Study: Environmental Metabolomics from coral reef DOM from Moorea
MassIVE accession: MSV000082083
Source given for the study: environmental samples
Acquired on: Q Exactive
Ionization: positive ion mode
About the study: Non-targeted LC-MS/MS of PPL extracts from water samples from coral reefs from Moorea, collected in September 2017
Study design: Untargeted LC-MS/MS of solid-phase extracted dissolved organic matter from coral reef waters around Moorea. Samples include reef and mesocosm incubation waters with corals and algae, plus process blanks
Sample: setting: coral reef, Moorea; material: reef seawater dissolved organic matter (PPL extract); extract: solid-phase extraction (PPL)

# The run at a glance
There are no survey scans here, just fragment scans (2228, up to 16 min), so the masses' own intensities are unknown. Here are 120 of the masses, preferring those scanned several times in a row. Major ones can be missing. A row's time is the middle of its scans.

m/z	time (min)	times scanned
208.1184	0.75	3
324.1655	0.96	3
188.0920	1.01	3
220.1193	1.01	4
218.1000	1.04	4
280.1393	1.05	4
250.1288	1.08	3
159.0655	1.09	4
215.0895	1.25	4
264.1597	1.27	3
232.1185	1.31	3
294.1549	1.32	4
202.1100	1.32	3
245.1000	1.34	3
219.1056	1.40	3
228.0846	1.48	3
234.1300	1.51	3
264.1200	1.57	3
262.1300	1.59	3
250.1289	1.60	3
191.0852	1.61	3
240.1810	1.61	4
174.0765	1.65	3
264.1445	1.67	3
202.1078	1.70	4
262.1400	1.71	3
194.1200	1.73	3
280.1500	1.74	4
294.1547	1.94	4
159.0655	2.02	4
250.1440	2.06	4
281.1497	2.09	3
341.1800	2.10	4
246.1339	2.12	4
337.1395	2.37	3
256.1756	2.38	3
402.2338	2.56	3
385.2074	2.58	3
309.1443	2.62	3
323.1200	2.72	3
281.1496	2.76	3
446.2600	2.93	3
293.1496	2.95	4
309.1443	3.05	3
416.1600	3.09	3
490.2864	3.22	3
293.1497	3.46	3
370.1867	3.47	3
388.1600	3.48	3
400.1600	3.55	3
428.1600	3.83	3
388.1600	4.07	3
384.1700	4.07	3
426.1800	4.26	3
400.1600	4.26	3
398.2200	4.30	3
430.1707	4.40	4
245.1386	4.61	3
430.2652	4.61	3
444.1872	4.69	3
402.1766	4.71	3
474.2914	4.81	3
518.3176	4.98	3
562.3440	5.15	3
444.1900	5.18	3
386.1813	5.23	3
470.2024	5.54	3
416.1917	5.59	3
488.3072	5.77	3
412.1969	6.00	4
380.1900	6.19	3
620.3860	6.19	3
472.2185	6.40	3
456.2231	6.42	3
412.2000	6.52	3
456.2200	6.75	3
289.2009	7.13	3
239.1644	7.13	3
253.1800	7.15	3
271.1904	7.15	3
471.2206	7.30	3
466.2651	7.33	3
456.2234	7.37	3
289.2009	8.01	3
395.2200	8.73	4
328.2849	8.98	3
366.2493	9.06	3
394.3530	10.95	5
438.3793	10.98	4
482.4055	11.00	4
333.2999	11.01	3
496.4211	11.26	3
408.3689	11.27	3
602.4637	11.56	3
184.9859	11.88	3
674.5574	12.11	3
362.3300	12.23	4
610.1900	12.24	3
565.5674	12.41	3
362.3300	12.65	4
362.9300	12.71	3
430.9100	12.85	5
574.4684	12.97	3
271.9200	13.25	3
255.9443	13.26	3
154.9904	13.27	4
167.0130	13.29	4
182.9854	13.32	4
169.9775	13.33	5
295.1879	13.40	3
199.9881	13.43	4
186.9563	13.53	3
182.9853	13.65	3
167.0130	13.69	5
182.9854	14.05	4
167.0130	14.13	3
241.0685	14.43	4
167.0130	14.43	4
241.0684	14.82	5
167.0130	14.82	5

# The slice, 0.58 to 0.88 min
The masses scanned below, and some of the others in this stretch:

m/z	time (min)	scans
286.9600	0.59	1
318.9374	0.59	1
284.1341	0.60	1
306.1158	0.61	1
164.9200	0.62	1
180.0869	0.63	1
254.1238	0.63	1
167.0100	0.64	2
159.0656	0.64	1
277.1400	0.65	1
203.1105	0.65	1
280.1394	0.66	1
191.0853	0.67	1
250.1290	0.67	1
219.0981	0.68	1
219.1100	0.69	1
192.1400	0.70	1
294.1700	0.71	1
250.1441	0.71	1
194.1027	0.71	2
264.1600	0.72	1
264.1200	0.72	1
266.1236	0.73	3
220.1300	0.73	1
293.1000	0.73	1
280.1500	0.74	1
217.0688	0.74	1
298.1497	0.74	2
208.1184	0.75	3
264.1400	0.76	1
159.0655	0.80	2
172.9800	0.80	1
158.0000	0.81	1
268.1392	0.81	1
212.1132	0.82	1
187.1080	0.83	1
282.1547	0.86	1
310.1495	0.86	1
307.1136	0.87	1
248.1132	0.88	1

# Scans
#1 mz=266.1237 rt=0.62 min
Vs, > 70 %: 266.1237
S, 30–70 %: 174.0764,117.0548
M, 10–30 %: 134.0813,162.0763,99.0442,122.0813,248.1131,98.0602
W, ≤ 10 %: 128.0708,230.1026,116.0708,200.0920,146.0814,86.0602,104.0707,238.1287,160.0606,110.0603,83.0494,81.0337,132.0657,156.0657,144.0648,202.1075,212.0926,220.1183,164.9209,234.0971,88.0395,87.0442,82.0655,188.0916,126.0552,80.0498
Neutral losses: H2O to 248.1131, 2 H2O to 230.1026, C5H8O4 to 134.0813. Fragments: 174.0764 C7H12NO4+, 162.0763 C6H12NO4+, 134.0813 C5H12NO3+, 117.0548 C5H9O3+. [M+H]+ of C10H19NO7; probably O=C(O)CCCC(NCC(O)C(O)CO)C(=O)O or a near isomer. (p = 0.71).
Chance of each structure for C10H19NO7 [M+H]+: O=C(O)CCCC(NCC(O)C(O)CO)C(=O)O: 0.40 | not listed: 0.60

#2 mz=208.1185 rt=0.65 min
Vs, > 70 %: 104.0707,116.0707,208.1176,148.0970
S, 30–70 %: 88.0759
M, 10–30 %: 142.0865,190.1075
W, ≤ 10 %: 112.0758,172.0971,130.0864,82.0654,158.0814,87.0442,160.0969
Peaks explained: 148.0970 C6H14NO3+, 116.0707 C5H10NO2+, 104.0707 C4H10NO2+, 88.0759 C4H10NO+. C8H18NO5+; most likely C8H17NO5 as [M+H]+. No structure assigned. (p = 0.87) Class: Carboxylic acids and derivatives.

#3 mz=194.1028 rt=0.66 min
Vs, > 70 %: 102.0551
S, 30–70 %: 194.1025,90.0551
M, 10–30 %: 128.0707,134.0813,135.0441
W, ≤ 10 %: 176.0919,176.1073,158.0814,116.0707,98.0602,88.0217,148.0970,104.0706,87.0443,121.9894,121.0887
Fragments: 134.0813 C5H12NO3+, 128.0707 C6H10NO2+, 102.0551 C4H8NO2+, 90.0551 C3H8NO2+. Ion formula C7H16NO5+; adduct and structure open. (p = 1.00) Class: Carboxylic acids and derivatives.

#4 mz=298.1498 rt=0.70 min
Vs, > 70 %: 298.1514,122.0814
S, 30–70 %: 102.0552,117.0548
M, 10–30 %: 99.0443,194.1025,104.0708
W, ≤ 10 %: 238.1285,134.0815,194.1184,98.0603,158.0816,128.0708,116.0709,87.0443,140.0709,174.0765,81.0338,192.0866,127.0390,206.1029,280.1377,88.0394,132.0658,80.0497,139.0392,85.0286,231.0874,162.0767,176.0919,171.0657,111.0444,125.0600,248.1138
Fragments: 122.0814 C4H12NO3+, 117.0548 C5H9O3+, 102.0552 C4H8NO2+, 99.0443 C5H7O2+. Tentative composition C11H24NO8+. (p = 0.66)

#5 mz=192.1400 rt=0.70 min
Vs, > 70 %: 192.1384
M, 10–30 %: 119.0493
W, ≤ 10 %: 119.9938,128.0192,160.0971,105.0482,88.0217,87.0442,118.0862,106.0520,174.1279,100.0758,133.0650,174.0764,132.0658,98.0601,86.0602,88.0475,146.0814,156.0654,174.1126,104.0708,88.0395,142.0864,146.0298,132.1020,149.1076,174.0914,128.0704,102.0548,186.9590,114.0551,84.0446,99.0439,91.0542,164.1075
Fragments with one fitting formula: 174.1279 C12H16N+, 100.0758 C5H10NO+, 98.0601 C5H8NO+, 86.0602 C4H8NO+.

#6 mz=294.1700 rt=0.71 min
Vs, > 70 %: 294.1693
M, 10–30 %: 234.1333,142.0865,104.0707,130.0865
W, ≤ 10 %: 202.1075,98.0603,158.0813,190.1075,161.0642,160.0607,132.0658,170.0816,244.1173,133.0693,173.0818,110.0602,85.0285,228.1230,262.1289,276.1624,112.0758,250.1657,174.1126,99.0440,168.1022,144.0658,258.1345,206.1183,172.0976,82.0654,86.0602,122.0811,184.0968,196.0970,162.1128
Tentative composition C16H24NO4+. A better scan would help confirm this. (p = 0.76)

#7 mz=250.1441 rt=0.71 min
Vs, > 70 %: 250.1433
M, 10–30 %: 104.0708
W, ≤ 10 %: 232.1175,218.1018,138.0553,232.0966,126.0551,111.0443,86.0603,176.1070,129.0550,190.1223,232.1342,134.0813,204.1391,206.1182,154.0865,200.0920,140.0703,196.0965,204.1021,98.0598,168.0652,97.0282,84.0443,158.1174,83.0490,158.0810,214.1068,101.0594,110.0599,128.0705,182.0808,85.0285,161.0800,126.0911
Fragments: 138.0553 C7H8NO2+, 126.0551 C6H8NO2+, 111.0443 C6H7O2+, 104.0708 C4H10NO2+. Ion formula C14H20NO3+; adduct and structure open. (p = 1.00)

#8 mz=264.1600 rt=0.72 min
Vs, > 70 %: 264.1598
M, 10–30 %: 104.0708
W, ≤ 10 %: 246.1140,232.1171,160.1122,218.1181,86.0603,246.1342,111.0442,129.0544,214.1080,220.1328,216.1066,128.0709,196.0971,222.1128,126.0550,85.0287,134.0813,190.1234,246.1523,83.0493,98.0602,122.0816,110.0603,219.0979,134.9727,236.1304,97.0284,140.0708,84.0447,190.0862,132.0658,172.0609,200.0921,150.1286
Fragment formulas: 160.1122 C11H14N+, 104.0708 C4H10NO2+. Ion formula C15H22NO3+; adduct and structure open. (p = 0.98)

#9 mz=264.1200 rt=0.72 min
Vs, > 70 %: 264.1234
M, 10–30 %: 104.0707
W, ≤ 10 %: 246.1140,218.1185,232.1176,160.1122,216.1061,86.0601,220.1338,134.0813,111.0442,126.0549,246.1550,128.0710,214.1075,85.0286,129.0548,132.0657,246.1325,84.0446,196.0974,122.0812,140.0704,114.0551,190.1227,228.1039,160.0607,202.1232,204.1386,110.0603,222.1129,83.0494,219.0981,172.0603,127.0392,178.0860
Fragments with one fitting formula: 134.0813 C5H12NO3+, 126.0549 C6H8NO2+, 111.0442 C6H7O2+, 104.0707 C4H10NO2+, 86.0601 C4H8NO+.

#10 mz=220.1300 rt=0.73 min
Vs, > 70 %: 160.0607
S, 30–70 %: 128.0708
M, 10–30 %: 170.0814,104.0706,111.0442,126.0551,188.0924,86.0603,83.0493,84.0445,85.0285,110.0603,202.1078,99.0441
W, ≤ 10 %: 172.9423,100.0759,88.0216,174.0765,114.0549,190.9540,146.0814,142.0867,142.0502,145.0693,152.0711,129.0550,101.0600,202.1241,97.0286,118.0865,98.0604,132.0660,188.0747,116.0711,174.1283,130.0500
Fragments with one fitting formula: 160.0607 C6H10NO4+, 128.0708 C6H10NO2+, 126.0551 C6H8NO2+, 111.0442 C6H7O2+, 104.0706 C4H10NO2+.

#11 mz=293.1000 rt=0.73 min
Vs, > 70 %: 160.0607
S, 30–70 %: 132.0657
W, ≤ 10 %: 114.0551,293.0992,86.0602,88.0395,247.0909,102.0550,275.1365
Tentative composition C11H13N6O4+. This ion alone may not settle the call. (p = 0.58)

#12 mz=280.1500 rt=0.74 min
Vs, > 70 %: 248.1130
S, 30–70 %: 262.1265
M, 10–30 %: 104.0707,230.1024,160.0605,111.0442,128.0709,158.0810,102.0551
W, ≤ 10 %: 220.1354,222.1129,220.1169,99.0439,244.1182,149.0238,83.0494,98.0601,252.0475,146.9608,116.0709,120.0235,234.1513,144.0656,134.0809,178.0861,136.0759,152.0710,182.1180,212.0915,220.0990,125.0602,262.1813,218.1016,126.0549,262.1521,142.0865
Fragments with one fitting formula: 160.0605 C6H10NO4+, 158.0810 C7H12NO3+, 128.0709 C6H10NO2+, 104.0707 C4H10NO2+, 102.0551 C4H8NO2+.

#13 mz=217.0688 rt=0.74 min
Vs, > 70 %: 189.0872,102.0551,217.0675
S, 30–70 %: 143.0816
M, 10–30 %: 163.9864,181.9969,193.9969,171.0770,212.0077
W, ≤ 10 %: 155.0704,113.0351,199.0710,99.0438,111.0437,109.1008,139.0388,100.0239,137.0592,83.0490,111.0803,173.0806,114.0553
Tentative composition C7H14NaO6+. A better scan would help confirm this. Much of the strong signal is not assigned to this ion.

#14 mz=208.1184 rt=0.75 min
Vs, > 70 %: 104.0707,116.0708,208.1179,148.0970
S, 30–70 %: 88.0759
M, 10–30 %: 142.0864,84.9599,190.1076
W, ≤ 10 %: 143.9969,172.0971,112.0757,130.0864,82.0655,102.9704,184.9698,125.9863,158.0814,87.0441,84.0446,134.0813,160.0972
Assigned ions: 148.0970 C6H14NO3+, 116.0708 C5H10NO2+, 104.0707 C4H10NO2+, 88.0759 C4H10NO+. Ion formula C8H18NO5+; adduct and structure open. (p = 1.00) Class: Carboxylic acids and derivatives.

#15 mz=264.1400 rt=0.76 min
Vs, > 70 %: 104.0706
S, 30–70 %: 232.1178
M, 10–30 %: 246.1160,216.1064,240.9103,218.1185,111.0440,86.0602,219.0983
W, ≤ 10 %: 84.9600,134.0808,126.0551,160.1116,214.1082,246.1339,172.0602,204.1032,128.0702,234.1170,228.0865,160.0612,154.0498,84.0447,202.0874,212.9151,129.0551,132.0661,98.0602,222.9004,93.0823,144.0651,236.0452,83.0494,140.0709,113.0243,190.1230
Fragments with one fitting formula: 160.1116 C11H14N+, 86.0602 C4H8NO+, 84.0447 C4H6NO+.

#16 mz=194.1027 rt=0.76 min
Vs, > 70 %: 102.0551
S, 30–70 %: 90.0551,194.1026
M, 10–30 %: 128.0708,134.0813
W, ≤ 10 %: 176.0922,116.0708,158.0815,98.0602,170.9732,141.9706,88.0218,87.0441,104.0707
Ion formula C7H16NO5+; adduct and structure open. (p = 1.00) Class: Carboxylic acids and derivatives.

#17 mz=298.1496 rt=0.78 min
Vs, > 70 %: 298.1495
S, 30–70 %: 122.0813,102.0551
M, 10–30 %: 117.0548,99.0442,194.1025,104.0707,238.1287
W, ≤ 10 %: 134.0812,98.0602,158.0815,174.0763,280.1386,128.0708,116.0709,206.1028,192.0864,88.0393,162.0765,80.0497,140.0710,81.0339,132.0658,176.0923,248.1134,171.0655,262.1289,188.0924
Assigned product ions: 122.0813 C4H12NO3+, 102.0551 C4H8NO2+. Tentative composition C11H24NO8+. (p = 0.66)

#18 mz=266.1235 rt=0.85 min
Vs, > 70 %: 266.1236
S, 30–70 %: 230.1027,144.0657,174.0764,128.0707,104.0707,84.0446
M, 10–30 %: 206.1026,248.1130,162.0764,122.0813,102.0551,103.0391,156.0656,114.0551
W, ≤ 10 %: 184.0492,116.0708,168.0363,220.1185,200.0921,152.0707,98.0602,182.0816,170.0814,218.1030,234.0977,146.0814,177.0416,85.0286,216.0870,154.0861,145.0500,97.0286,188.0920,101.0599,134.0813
Assigned product ions: 230.1027 C10H16NO5+, 144.0657 C6H10NO3+. C10H20NO7+; most likely C10H19NO7 as [M+H]+. No structure assigned. (p = 0.86)

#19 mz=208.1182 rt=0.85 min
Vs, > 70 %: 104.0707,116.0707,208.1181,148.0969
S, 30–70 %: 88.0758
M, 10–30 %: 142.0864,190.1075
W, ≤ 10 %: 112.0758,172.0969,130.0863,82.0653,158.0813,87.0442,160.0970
Peaks explained: 116.0707 C5H10NO2+, 104.0707 C4H10NO2+. C8H18NO5+; most likely C8H17NO5 as [M+H]+. No structure assigned. (p = 0.87) Class: Carboxylic acids and derivatives.

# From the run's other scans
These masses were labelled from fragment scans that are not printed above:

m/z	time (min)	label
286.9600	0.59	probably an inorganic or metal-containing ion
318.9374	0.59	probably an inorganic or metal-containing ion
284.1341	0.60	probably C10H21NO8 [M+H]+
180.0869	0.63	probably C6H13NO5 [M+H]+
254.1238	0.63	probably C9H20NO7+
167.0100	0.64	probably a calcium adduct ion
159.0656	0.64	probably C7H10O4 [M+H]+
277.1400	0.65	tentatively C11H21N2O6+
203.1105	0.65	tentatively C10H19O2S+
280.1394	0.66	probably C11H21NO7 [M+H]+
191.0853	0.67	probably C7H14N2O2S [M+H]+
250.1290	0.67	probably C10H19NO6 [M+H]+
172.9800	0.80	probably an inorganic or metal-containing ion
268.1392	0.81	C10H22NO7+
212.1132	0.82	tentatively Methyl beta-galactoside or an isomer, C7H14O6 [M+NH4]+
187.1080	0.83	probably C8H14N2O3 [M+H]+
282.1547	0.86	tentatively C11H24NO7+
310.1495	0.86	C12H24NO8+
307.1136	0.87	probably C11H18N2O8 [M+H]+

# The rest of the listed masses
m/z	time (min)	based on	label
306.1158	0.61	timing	probably [M+Na]+ of the molecule that gives 284.1341 (C10H21NO8)
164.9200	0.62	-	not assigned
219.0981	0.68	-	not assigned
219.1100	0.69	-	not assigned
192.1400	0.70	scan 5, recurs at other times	not assigned (perhaps background, or a peak's tail)
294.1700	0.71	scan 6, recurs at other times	tentatively C16H24NO4+ (perhaps background, or a peak's tail)
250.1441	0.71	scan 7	C14H20NO3+
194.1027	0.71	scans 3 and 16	C7H16NO5+
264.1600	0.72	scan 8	C15H22NO3+
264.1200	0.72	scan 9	not assigned
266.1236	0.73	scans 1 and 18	likely O=C(O)CCCC(NCC(O)C(O)CO)C(=O)O or an isomer, C10H19NO7 [M+H]+
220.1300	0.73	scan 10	not assigned
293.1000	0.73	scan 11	tentatively C11H13N6O4+
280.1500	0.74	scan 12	not assigned
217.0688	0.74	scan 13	tentatively C7H14NaO6+ (the spectrum may be mixed)
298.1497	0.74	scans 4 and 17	tentatively C11H24NO8+
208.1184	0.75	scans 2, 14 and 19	probably C8H17NO5 [M+H]+
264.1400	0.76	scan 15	not assigned
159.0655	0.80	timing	probably [M+H-2H2O]+ of the molecule that gives 212.1132 (tentatively Methyl beta-galactoside or an isomer)
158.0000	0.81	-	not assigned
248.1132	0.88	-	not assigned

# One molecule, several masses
- At 0.60 min, 2 masses probably come from one molecule, C10H21NO8: 284.1341 [M+H]+ and 306.1158 [M+Na]+.
- At 0.82 min, 2 masses probably come from one molecule, tentatively Methyl beta-galactoside or an isomer (C7H14O6): 212.1132 [M+NH4]+ and 159.0655 [M+H-2H2O]+.